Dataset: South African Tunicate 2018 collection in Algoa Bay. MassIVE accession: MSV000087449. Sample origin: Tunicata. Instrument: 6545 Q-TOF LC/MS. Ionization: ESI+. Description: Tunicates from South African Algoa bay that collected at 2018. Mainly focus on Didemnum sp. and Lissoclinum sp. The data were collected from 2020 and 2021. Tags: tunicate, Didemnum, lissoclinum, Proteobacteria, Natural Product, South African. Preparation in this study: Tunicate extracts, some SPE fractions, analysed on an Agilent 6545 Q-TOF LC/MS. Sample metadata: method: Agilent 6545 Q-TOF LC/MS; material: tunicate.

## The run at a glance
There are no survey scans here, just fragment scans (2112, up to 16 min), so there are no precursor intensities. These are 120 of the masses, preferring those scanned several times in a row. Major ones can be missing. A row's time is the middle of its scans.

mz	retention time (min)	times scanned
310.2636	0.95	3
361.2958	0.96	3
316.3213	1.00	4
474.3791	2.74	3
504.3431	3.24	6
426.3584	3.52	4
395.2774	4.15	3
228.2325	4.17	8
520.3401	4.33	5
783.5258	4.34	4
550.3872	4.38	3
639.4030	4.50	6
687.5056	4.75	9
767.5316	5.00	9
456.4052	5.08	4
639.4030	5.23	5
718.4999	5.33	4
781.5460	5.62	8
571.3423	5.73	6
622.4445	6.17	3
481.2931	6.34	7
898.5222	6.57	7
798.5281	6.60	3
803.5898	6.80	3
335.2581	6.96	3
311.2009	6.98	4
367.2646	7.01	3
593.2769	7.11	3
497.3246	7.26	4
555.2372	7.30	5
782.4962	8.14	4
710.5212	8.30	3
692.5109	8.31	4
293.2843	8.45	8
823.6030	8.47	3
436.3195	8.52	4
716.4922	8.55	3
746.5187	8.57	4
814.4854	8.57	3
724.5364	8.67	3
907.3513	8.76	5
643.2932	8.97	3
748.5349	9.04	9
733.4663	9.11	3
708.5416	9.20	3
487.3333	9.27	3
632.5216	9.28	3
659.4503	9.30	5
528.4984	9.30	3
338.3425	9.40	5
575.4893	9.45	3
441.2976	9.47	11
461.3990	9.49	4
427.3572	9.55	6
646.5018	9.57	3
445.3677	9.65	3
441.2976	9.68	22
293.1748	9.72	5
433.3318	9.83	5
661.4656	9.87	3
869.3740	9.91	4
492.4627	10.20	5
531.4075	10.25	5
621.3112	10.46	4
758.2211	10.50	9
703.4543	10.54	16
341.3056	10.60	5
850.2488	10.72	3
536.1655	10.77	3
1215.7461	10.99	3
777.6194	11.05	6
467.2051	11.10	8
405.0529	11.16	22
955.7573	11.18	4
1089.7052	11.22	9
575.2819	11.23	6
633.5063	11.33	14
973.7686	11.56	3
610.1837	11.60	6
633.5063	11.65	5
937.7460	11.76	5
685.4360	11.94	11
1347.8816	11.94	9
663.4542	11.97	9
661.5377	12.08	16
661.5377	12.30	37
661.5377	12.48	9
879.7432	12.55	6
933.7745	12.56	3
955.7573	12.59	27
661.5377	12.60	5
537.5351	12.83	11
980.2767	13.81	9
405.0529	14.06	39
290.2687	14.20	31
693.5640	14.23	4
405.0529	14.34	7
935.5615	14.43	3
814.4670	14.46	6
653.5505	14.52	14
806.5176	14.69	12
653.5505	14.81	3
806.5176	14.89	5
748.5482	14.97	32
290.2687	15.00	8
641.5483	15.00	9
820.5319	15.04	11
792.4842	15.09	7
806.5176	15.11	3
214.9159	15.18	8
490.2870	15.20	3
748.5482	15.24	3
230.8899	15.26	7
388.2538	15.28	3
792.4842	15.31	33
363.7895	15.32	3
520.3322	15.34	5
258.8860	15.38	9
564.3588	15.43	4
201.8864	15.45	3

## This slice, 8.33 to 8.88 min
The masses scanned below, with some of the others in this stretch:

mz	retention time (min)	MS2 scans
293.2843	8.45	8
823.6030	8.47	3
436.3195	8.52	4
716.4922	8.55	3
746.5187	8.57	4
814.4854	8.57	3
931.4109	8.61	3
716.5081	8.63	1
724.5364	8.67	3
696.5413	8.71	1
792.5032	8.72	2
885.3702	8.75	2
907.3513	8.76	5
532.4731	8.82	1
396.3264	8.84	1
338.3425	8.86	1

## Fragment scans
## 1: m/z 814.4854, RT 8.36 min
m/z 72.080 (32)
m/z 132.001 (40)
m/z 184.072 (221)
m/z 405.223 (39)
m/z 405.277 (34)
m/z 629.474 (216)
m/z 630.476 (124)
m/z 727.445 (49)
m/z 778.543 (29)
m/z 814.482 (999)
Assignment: Ion formula probably C40H74NNaO12P+. Likely class: Glycerophospholipids. A better scan would help confirm this.
Annotated peaks: m/z 814.482 precursor | m/z 72.080 C4H10N+

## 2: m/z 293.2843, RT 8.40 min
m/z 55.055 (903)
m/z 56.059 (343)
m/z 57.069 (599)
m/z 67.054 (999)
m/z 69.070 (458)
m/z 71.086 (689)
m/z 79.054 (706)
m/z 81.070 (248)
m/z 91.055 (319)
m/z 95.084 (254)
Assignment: The ion is C20H37O+.
Annotated peaks: m/z 91.055 C7H7+ | m/z 81.070 C6H9+ | m/z 79.054 C6H7+ | m/z 71.086 C5H11+ | m/z 69.070 C5H9+ | m/z 67.054 C5H7+ | m/z 57.069 C4H9+ | m/z 55.055 C4H7+

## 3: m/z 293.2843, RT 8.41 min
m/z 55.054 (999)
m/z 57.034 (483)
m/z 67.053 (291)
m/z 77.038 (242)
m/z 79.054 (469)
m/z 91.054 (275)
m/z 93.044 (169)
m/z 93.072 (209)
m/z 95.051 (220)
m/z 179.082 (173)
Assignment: Ion formula probably C20H37O+.
Candidates, with the chance of each: 9% 10-(3-octyloxiran-2-yl)dec-8-en-1-ol, CCCCCCCCC1OC1CC=CCCCCCCCO as [M+H-H2O]+ | 4% icosa-1,3,13-trien-1-ol, CCCCCCC=CCCCCCCCCC=CC=CO as [M+H]+ | 4% icos-4-en-1-yn-3-ol, C#CC(O)C=CCCCCCCCCCCCCCCC as [M+H]+ | 83% other
Annotated peaks: m/z 91.054 C7H7+ | m/z 79.054 C6H7+ | m/z 77.038 C6H5+ | m/z 67.053 C5H7+ | m/z 57.034 C3H5O+ | m/z 55.054 C4H7+

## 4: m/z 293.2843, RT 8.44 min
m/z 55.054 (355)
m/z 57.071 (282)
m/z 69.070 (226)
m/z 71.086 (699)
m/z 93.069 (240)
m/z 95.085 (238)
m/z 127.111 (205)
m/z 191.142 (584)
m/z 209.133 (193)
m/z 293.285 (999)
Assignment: The ion is C20H37O+.

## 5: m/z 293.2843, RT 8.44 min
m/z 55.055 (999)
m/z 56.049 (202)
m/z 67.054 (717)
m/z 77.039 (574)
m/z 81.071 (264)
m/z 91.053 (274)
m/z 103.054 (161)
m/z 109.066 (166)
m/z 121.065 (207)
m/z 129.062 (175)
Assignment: Ion formula probably C20H37O+.
Annotated peaks: m/z 109.066 C7H9O+ (C13H28 lost) | m/z 81.071 C6H9+ | m/z 77.039 C6H5+ | m/z 67.054 C5H7+ | m/z 55.055 C4H7+

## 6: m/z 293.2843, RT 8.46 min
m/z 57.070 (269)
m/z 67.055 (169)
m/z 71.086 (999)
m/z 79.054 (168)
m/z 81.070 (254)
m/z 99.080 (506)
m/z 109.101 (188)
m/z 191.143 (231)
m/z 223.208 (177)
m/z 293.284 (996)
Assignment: The ion is C20H37O+.
Annotated peaks: m/z 293.284 precursor | m/z 109.101 C8H13+ (C12H24O lost) | m/z 99.080 C6H11O+ (C14H26 lost) | m/z 81.070 C6H9+ | m/z 79.054 C6H7+ | m/z 71.086 C5H11+ | m/z 67.055 C5H7+ | m/z 57.070 C4H9+

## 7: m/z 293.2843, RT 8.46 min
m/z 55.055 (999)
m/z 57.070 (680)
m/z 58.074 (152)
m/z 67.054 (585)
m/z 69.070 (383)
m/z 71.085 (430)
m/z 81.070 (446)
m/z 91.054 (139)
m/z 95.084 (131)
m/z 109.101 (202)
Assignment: Ion formula probably C20H37O+.
Annotated peaks: m/z 109.101 C8H13+ (C12H24O lost) | m/z 91.054 C7H7+ | m/z 81.070 C6H9+ | m/z 71.085 C5H11+ | m/z 69.070 C5H9+ | m/z 67.054 C5H7+ | m/z 57.070 C4H9+ | m/z 55.055 C4H7+

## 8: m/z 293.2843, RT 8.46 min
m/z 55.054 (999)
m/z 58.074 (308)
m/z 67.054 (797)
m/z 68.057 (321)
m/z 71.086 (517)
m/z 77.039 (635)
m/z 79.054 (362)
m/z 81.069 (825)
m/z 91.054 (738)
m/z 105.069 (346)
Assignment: Ion formula probably C20H37O+.
Candidates, with the chance of each: 15% 10-(3-octyloxiran-2-yl)dec-8-en-1-ol, CCCCCCCCC1OC1CC=CCCCCCCCO as [M+H-H2O]+ | 5% 9R,10S-Epoxy-3Z,6Z-eicosadiene, CCC=CCC=CCC1OC1CCCCCCCCCC as [M+H]+ | 80% other
Annotated peaks: m/z 105.069 C8H9+ | m/z 91.054 C7H7+ | m/z 81.069 C6H9+ | m/z 79.054 C6H7+ | m/z 77.039 C6H5+ | m/z 71.086 C5H11+ | m/z 67.054 C5H7+ | m/z 55.054 C4H7+

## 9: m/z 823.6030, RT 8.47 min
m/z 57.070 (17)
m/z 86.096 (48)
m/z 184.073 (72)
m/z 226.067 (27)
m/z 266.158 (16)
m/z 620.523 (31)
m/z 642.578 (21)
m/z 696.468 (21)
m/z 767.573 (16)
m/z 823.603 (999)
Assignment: Neutral losses: C8H13NO5 to 620.523. Small ions: 86.096 C5H12N+, 57.070 C4H9+. No confident formula. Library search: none.

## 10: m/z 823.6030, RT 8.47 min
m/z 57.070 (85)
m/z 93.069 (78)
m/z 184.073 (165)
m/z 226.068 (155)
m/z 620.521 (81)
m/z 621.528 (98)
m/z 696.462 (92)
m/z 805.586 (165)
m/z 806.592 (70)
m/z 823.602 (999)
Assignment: Neutral losses: C8H13NO5 to 620.521. Small ions: 93.069 C7H9+, 57.070 C4H9+. No confident formula. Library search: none.

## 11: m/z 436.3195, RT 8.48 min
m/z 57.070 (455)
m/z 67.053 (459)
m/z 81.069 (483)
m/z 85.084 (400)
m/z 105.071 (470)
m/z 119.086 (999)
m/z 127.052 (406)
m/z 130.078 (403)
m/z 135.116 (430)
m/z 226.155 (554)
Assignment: Small ions: 135.116 C10H15+, 119.086 C9H11+, 105.071 C8H9+, 57.070 C4H9+. No confident formula. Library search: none.

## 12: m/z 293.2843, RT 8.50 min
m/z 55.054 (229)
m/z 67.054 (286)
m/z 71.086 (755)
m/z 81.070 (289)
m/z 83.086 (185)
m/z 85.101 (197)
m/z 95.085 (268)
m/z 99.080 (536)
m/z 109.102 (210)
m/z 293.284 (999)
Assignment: The ion is C20H37O+.
Annotated peaks: m/z 293.284 precursor | m/z 109.102 C8H13+ (C12H24O lost) | m/z 99.080 C6H11O+ (C14H26 lost) | m/z 95.085 C7H11+ (C13H26O lost) | m/z 85.101 C6H13+ | m/z 83.086 C6H11+ | m/z 81.070 C6H9+ | m/z 71.086 C5H11+ | m/z 67.054 C5H7+ | m/z 55.054 C4H7+

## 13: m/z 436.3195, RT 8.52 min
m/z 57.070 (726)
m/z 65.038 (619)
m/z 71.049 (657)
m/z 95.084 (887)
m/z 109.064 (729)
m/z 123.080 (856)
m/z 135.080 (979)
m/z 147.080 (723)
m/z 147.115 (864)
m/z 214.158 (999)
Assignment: Tentatively Solasodine, CC1CCC2(NC1)OC1CC3C4CC=C5CC(O)CCC5(C)C4CCC3(C)C1C2C (C27H43NO2, [M+Na]+).
Annotated peaks: m/z 214.158 C15H20N+ | m/z 147.080 C10H11O+ | m/z 135.080 C9H11O+ | m/z 123.080 C8H11O+ | m/z 109.064 C7H9O+ | m/z 71.049 C4H7O+ | m/z 65.038 C5H5+ | m/z 57.070 C4H9+

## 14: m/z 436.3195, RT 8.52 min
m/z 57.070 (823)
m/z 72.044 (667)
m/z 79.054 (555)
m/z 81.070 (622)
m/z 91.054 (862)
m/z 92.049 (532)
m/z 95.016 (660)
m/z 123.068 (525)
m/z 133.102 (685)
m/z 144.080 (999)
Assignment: Small ions: 133.102 C10H13+, 92.049 C6H6N+, 91.054 C7H7+, 81.070 C6H9+, 79.054 C6H7+, 72.044 C3H6NO+, 57.070 C4H9+. No confident formula. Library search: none.

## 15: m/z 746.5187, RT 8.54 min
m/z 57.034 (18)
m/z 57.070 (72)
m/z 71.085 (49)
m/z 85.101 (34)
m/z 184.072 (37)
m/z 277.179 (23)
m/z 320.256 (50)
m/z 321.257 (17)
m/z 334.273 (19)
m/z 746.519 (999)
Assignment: Small ions: 85.101 C6H13+, 71.085 C5H11+, 57.070 C4H9+, 57.034 C3H5O+. Candidate ion formulas, none certain: C41H73NNaO9+ 0.10. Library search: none.

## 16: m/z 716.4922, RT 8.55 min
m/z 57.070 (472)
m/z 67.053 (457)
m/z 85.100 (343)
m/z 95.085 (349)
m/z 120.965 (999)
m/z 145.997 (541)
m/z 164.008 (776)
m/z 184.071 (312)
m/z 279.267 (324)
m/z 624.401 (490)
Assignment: Small ions: 95.085 C7H11+, 85.100 C6H13+, 57.070 C4H9+. No confident formula. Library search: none.

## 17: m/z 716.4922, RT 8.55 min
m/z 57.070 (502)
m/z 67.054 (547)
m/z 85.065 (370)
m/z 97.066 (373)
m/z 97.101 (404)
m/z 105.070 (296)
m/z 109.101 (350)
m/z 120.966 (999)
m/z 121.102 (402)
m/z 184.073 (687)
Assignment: Small ions: 121.102 C9H13+, 109.101 C8H13+, 105.070 C8H9+, 97.101 C7H13+, 85.065 C5H9O+, 67.054 C5H7+, 57.070 C4H9+. No confident formula. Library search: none.

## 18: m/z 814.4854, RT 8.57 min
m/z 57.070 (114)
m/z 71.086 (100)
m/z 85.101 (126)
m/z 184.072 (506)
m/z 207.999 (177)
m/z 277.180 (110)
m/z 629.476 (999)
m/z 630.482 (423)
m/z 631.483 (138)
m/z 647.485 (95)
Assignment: A weak lead: PS 34:2;O2, C40H74NO12P, [M+Na]+.
Annotated peaks: m/z 277.180 C17H25O3+ | m/z 207.999 C3H8NNaO6P+ | m/z 85.101 C6H13+ | m/z 71.086 C5H11+ | m/z 57.070 C4H9+

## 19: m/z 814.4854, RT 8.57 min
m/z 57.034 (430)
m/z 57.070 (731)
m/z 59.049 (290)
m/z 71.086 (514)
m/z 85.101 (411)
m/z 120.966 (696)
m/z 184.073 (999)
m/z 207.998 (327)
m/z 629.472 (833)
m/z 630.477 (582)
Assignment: Ion formula probably C40H74NNaO12P+. Likely class: Glycerophospholipids. A better scan would help confirm this.
Annotated peaks: m/z 207.998 C3H8NNaO6P+ | m/z 85.101 C6H13+ | m/z 71.086 C5H11+ | m/z 59.049 C3H7O+ | m/z 57.070 C4H9+ | m/z 57.034 C3H5O+

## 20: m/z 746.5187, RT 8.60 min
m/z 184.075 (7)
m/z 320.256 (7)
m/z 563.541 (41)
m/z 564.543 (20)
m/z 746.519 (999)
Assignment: Likely the lipid HexCer 35:4;O3 (C41H73NO9, [M+Na]+). Another ion of the same compound would help confirm this.
Annotated peaks: m/z 746.519 precursor | m/z 563.541 C37H71O3+ (C4H2NNaO6 lost) | m/z 320.256 C18H35NNaO2+

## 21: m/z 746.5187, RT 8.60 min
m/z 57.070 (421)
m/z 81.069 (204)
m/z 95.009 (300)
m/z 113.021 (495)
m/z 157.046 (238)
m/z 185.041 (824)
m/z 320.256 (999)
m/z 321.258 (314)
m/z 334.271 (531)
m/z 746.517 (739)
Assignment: A weak lead: HexCer 35:4;O3, C41H73NO9, [M+Na]+. Another ion of the same compound would help confirm this.
Annotated peaks: m/z 746.517 precursor | m/z 334.271 C19H37NNaO2+ | m/z 320.256 C18H35NNaO2+ | m/z 185.041 C6H10NaO5+ | m/z 157.046 C5H10NaO4+ | m/z 113.021 C3H6NaO3+ | m/z 95.009 C3H4NaO2+ | m/z 81.069 C6H9+ | m/z 57.070 C4H9+

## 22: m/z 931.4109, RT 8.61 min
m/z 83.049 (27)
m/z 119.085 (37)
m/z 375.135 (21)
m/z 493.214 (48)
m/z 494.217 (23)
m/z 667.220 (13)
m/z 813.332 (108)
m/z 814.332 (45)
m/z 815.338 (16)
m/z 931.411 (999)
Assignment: Small ions: 119.085 C9H11+, 83.049 C5H7O+. No confident formula. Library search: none.

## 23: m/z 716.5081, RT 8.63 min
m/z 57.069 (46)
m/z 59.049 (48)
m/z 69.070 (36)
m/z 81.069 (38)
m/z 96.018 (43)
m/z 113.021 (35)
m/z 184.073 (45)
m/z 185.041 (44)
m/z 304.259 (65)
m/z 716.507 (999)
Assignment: Small ions: 81.069 C6H9+, 69.070 C5H9+, 59.049 C3H7O+, 57.069 C4H9+. No confident formula. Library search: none.

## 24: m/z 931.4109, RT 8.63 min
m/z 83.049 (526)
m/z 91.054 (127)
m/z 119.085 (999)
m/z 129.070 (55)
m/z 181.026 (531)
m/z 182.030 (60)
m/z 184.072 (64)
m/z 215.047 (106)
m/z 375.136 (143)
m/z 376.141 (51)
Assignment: Small ions: 129.070 C10H9+, 119.085 C9H11+, 91.054 C7H7+, 83.049 C5H7O+. No confident formula. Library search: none.

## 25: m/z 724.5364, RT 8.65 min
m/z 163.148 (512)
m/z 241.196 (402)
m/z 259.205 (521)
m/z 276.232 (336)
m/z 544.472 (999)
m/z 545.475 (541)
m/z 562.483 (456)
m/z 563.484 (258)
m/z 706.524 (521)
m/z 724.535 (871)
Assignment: Likely the lipid HexCer 35:4;O3 (C41H73NO9, [M+H]+).
Annotated peaks: m/z 724.535 precursor | m/z 706.524 C41H72NO8+ (H2O lost) | m/z 563.484 C39H63O2+ | m/z 562.483 C35H64NO4+ (C6H10O5 lost) | m/z 545.475 C32H65O6+ (C9H9NO3 lost) | m/z 544.472 C35H62NO3+ (C6H12O6 lost) | m/z 276.232 C18H30NO+ | m/z 259.205 C18H27O+ | m/z 241.196 C18H25+ | m/z 163.148 C12H19+

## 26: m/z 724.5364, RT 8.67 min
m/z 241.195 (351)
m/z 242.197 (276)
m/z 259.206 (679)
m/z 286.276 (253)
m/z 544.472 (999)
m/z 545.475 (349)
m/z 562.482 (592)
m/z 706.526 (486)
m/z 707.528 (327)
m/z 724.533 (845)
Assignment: Likely the lipid HexCer 35:4;O3 (C41H73NO9, [M+H]+).
Annotated peaks: m/z 724.533 precursor | m/z 706.526 C41H72NO8+ (H2O lost) | m/z 562.482 C35H64NO4+ (C6H10O5 lost) | m/z 544.472 C35H62NO3+ (C6H12O6 lost) | m/z 259.206 C18H27O+ | m/z 241.195 C18H25+

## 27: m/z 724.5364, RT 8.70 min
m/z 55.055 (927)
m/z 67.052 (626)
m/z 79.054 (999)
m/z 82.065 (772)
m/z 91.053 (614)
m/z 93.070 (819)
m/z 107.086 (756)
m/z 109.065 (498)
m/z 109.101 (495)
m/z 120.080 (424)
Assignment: Likely the lipid HexCer 35:4;O3 (C41H73NO9, [M+H]+). A better scan would help confirm this.
Annotated peaks: m/z 120.080 C8H10N+ | m/z 109.101 C8H13+ | m/z 109.065 C7H9O+ | m/z 107.086 C8H11+ | m/z 93.070 C7H9+ | m/z 91.053 C7H7+ | m/z 82.065 C5H8N+ | m/z 79.054 C6H7+ | m/z 55.055 C4H7+

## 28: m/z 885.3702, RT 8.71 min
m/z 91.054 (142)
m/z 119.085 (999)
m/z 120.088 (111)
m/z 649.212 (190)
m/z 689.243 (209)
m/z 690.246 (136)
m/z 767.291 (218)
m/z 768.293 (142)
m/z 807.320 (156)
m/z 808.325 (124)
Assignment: Tentatively CC(C)(c1ccccc1)c1ccc(OP2(=O)OCC3(CO2)COP(=O)(Oc2ccc(C(C)(C)c4ccccc4)cc2C(C)(C)c2ccccc2)OC3)c(C(C)(C)c2ccccc2)c1 (C53H58O8P2, [M+H]+). A better scan would help confirm this.
Candidates for C53H58O8P2 [M+H]+, with the chance of each: 60% CC(C)(c1ccccc1)c1ccc(OP2(=O)OCC3(CO2)COP(=O)(Oc2ccc(C(C)(C)c4ccccc4)cc2C(C)(C)c2ccccc2)OC3)c(C(C)(C)c2ccccc2)c1 | 40% other
Annotated peaks: m/z 808.325 C47H54O8P2+• | m/z 807.320 C47H53O8P2+ (C6H6 lost) | m/z 119.085 C9H11+ | m/z 91.054 C7H7+

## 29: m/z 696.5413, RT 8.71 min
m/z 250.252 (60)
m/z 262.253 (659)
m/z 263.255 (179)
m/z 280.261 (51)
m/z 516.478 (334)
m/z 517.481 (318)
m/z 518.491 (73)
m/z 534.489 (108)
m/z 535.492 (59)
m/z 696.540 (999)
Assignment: Ion C40H74NO8+, likely [M+H]+ of C40H73NO8; structure open. Likely class: Sphingolipids.
Annotated peaks: m/z 696.540 precursor | m/z 534.489 C34H64NO3+ (C6H10O5 lost) | m/z 518.491 C34H64NO2+ (C6H10O6 lost) | m/z 517.481 C31H65O5+ (C9H9NO3 lost) | m/z 516.478 C34H62NO2+ (C6H12O6 lost) | m/z 262.253 C18H32N+ | m/z 250.252 C17H32N+

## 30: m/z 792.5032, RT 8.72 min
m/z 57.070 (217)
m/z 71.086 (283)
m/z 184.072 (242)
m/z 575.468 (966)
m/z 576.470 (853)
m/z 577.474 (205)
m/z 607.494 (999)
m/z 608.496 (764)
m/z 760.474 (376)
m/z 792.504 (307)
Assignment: Ion C40H75NO12P+, likely [M+H]+ of C40H74NO12P; structure open.
Annotated peaks: m/z 792.504 precursor | m/z 760.474 C39H71NO11P+ (CH4O lost) | m/z 607.494 C37H67O6+ (C3H8NO6P lost) | m/z 575.468 C36H63O5+ | m/z 184.072 C5H15NO4P+ | m/z 71.086 C5H11+ | m/z 57.070 C4H9+

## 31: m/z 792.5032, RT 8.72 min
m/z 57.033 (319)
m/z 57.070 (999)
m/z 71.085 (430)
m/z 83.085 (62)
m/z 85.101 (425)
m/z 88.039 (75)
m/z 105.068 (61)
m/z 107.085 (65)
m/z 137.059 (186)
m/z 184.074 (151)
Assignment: Ion C40H75NO12P+, likely [M+H]+ of C40H74NO12P; structure open. A better scan would help confirm this.
Annotated peaks: m/z 184.074 C5H15NO4P+ | m/z 137.059 C8H9O2+ | m/z 107.085 C8H11+ | m/z 88.039 C3H6NO2+ | m/z 85.101 C6H13+ | m/z 83.085 C6H11+ | m/z 71.085 C5H11+ | m/z 57.070 C4H9+ | m/z 57.033 C3H5O+

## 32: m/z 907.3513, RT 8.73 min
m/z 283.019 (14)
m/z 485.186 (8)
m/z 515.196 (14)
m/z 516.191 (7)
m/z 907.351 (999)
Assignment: Comes out with scan 28, and the two masses fit one molecule, C53H58O8P2, as [M+H]+ there and [M+Na]+ here. The ion is then C53H58NaO8P2+.

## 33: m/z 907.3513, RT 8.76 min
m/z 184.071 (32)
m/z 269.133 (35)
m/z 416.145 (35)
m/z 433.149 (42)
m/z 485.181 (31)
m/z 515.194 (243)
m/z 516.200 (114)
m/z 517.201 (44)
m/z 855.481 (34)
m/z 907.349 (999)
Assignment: Comes out with scan 28, and together they fit one molecule, C53H58O8P2, as [M+H]+ there and [M+Na]+ here. Tentatively CC(C)(c1ccccc1)c1ccc(OP2(=O)OCC3(CO2)COP(=O)(Oc2ccc(C(C)(C)c4ccccc4)cc2C(C)(C)c2ccccc2)OC3)c(C(C)(C)c2ccccc2)c1 (C53H58O8P2, [M+Na]+). Another ion of the same compound would help confirm this.
Annotated peaks: m/z 907.349 precursor | m/z 269.133 C21H17+

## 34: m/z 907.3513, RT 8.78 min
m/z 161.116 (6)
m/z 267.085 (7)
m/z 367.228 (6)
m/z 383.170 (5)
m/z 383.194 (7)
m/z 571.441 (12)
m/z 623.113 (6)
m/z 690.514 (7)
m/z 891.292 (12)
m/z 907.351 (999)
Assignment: Comes out with scan 28, and together they fit one molecule, C53H58O8P2, as [M+H]+ there and [M+Na]+ here. The ion is then C53H58NaO8P2+.

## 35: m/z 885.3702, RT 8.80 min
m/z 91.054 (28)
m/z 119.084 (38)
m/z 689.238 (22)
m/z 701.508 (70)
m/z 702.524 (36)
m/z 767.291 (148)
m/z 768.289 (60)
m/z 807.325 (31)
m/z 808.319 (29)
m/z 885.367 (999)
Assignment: Tentatively CC(C)(c1ccccc1)c1ccc(OP2(=O)OCC3(CO2)COP(=O)(Oc2ccc(C(C)(C)c4ccccc4)cc2C(C)(C)c2ccccc2)OC3)c(C(C)(C)c2ccccc2)c1 (C53H58O8P2, [M+H]+). A better scan would help confirm this.
Candidates for C53H58O8P2 [M+H]+, with the chance of each: 64% CC(C)(c1ccccc1)c1ccc(OP2(=O)OCC3(CO2)COP(=O)(Oc2ccc(C(C)(C)c4ccccc4)cc2C(C)(C)c2ccccc2)OC3)c(C(C)(C)c2ccccc2)c1 | 36% other
Annotated peaks: m/z 885.367 precursor | m/z 807.325 C47H53O8P2+ (C6H6 lost) | m/z 768.289 C51H46O3P2+• | m/z 91.054 C7H7+

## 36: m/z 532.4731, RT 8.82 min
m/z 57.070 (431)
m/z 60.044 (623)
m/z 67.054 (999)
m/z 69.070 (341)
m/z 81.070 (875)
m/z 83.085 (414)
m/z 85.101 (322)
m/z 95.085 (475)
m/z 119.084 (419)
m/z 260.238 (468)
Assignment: Ion formula probably C34H62NO3+. A better scan would help confirm this.
Annotated peaks: m/z 260.238 C18H30N+ | m/z 95.085 C7H11+ | m/z 85.101 C6H13+ | m/z 83.085 C6H11+ | m/z 81.070 C6H9+ | m/z 69.070 C5H9+ | m/z 67.054 C5H7+ | m/z 60.044 C2H6NO+ | m/z 57.070 C4H9+

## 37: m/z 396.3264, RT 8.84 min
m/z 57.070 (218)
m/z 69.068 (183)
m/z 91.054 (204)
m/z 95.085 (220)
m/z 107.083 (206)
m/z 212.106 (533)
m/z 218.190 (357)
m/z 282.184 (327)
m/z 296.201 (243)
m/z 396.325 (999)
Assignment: Ion formula probably C27H42NO+. A better scan would help confirm this.
Annotated peaks: m/z 396.325 precursor | m/z 296.201 C20H26NO+ (C7H16 lost) | m/z 282.184 C19H24NO+ (C8H18 lost) | m/z 218.190 C15H24N+ (C12H18O lost) | m/z 212.106 C14H14NO+ (C13H28 lost) | m/z 95.085 C7H11+ | m/z 91.054 C7H7+ | m/z 57.070 C4H9+

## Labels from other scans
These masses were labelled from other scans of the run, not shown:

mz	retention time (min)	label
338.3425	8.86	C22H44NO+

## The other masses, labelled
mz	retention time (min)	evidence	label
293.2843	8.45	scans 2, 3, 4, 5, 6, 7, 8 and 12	C20H37O+
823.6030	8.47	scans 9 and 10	unassigned
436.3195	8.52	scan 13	tentatively Solasodine, C27H43NO2 [M+Na]+
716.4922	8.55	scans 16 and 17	unassigned
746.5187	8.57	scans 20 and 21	likely HexCer 35:4;O3, C41H73NO9 [M+Na]+
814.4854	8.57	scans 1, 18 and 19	tentatively PS 34:2;O2, C40H74NO12P [M+Na]+
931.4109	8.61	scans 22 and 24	unassigned
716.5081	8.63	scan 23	unassigned
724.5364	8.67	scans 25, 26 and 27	likely HexCer 35:4;O3, C41H73NO9 [M+H]+
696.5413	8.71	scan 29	probably C40H73NO8 [M+H]+
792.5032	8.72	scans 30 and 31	probably C40H74NO12P [M+H]+
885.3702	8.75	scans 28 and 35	tentatively CC(C)(c1ccccc1)c1ccc(OP2(=O)OCC3(CO2)COP(=O)(Oc2ccc(C(C)(C)c4ccccc4)cc2C(C)(C)c2ccccc2)OC3)c(C(C)(C)c2ccccc2)c1, C53H58O8P2 [M+H]+, usually a lab contaminant
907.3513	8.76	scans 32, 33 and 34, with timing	probably [M+Na]+ of the molecule that gives 885.3702 (C53H58O8P2), usually a lab contaminant
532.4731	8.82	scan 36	tentatively C34H62NO3+
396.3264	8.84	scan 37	tentatively C27H42NO+

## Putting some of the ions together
- At 8.75 min, 2 masses probably come from one molecule, tentatively CC(C)(c1ccccc1)c1ccc(OP2(=O)OCC3(CO2)COP(=O)(Oc2ccc(C(C)(C)c4ccccc4)cc2C(C)(C)c2ccccc2)OC3)c(C(C)(C)c2ccccc2)c1 (C53H58O8P2), usually a lab contaminant: 885.3702 [M+H]+ and 907.3513 [M+Na]+.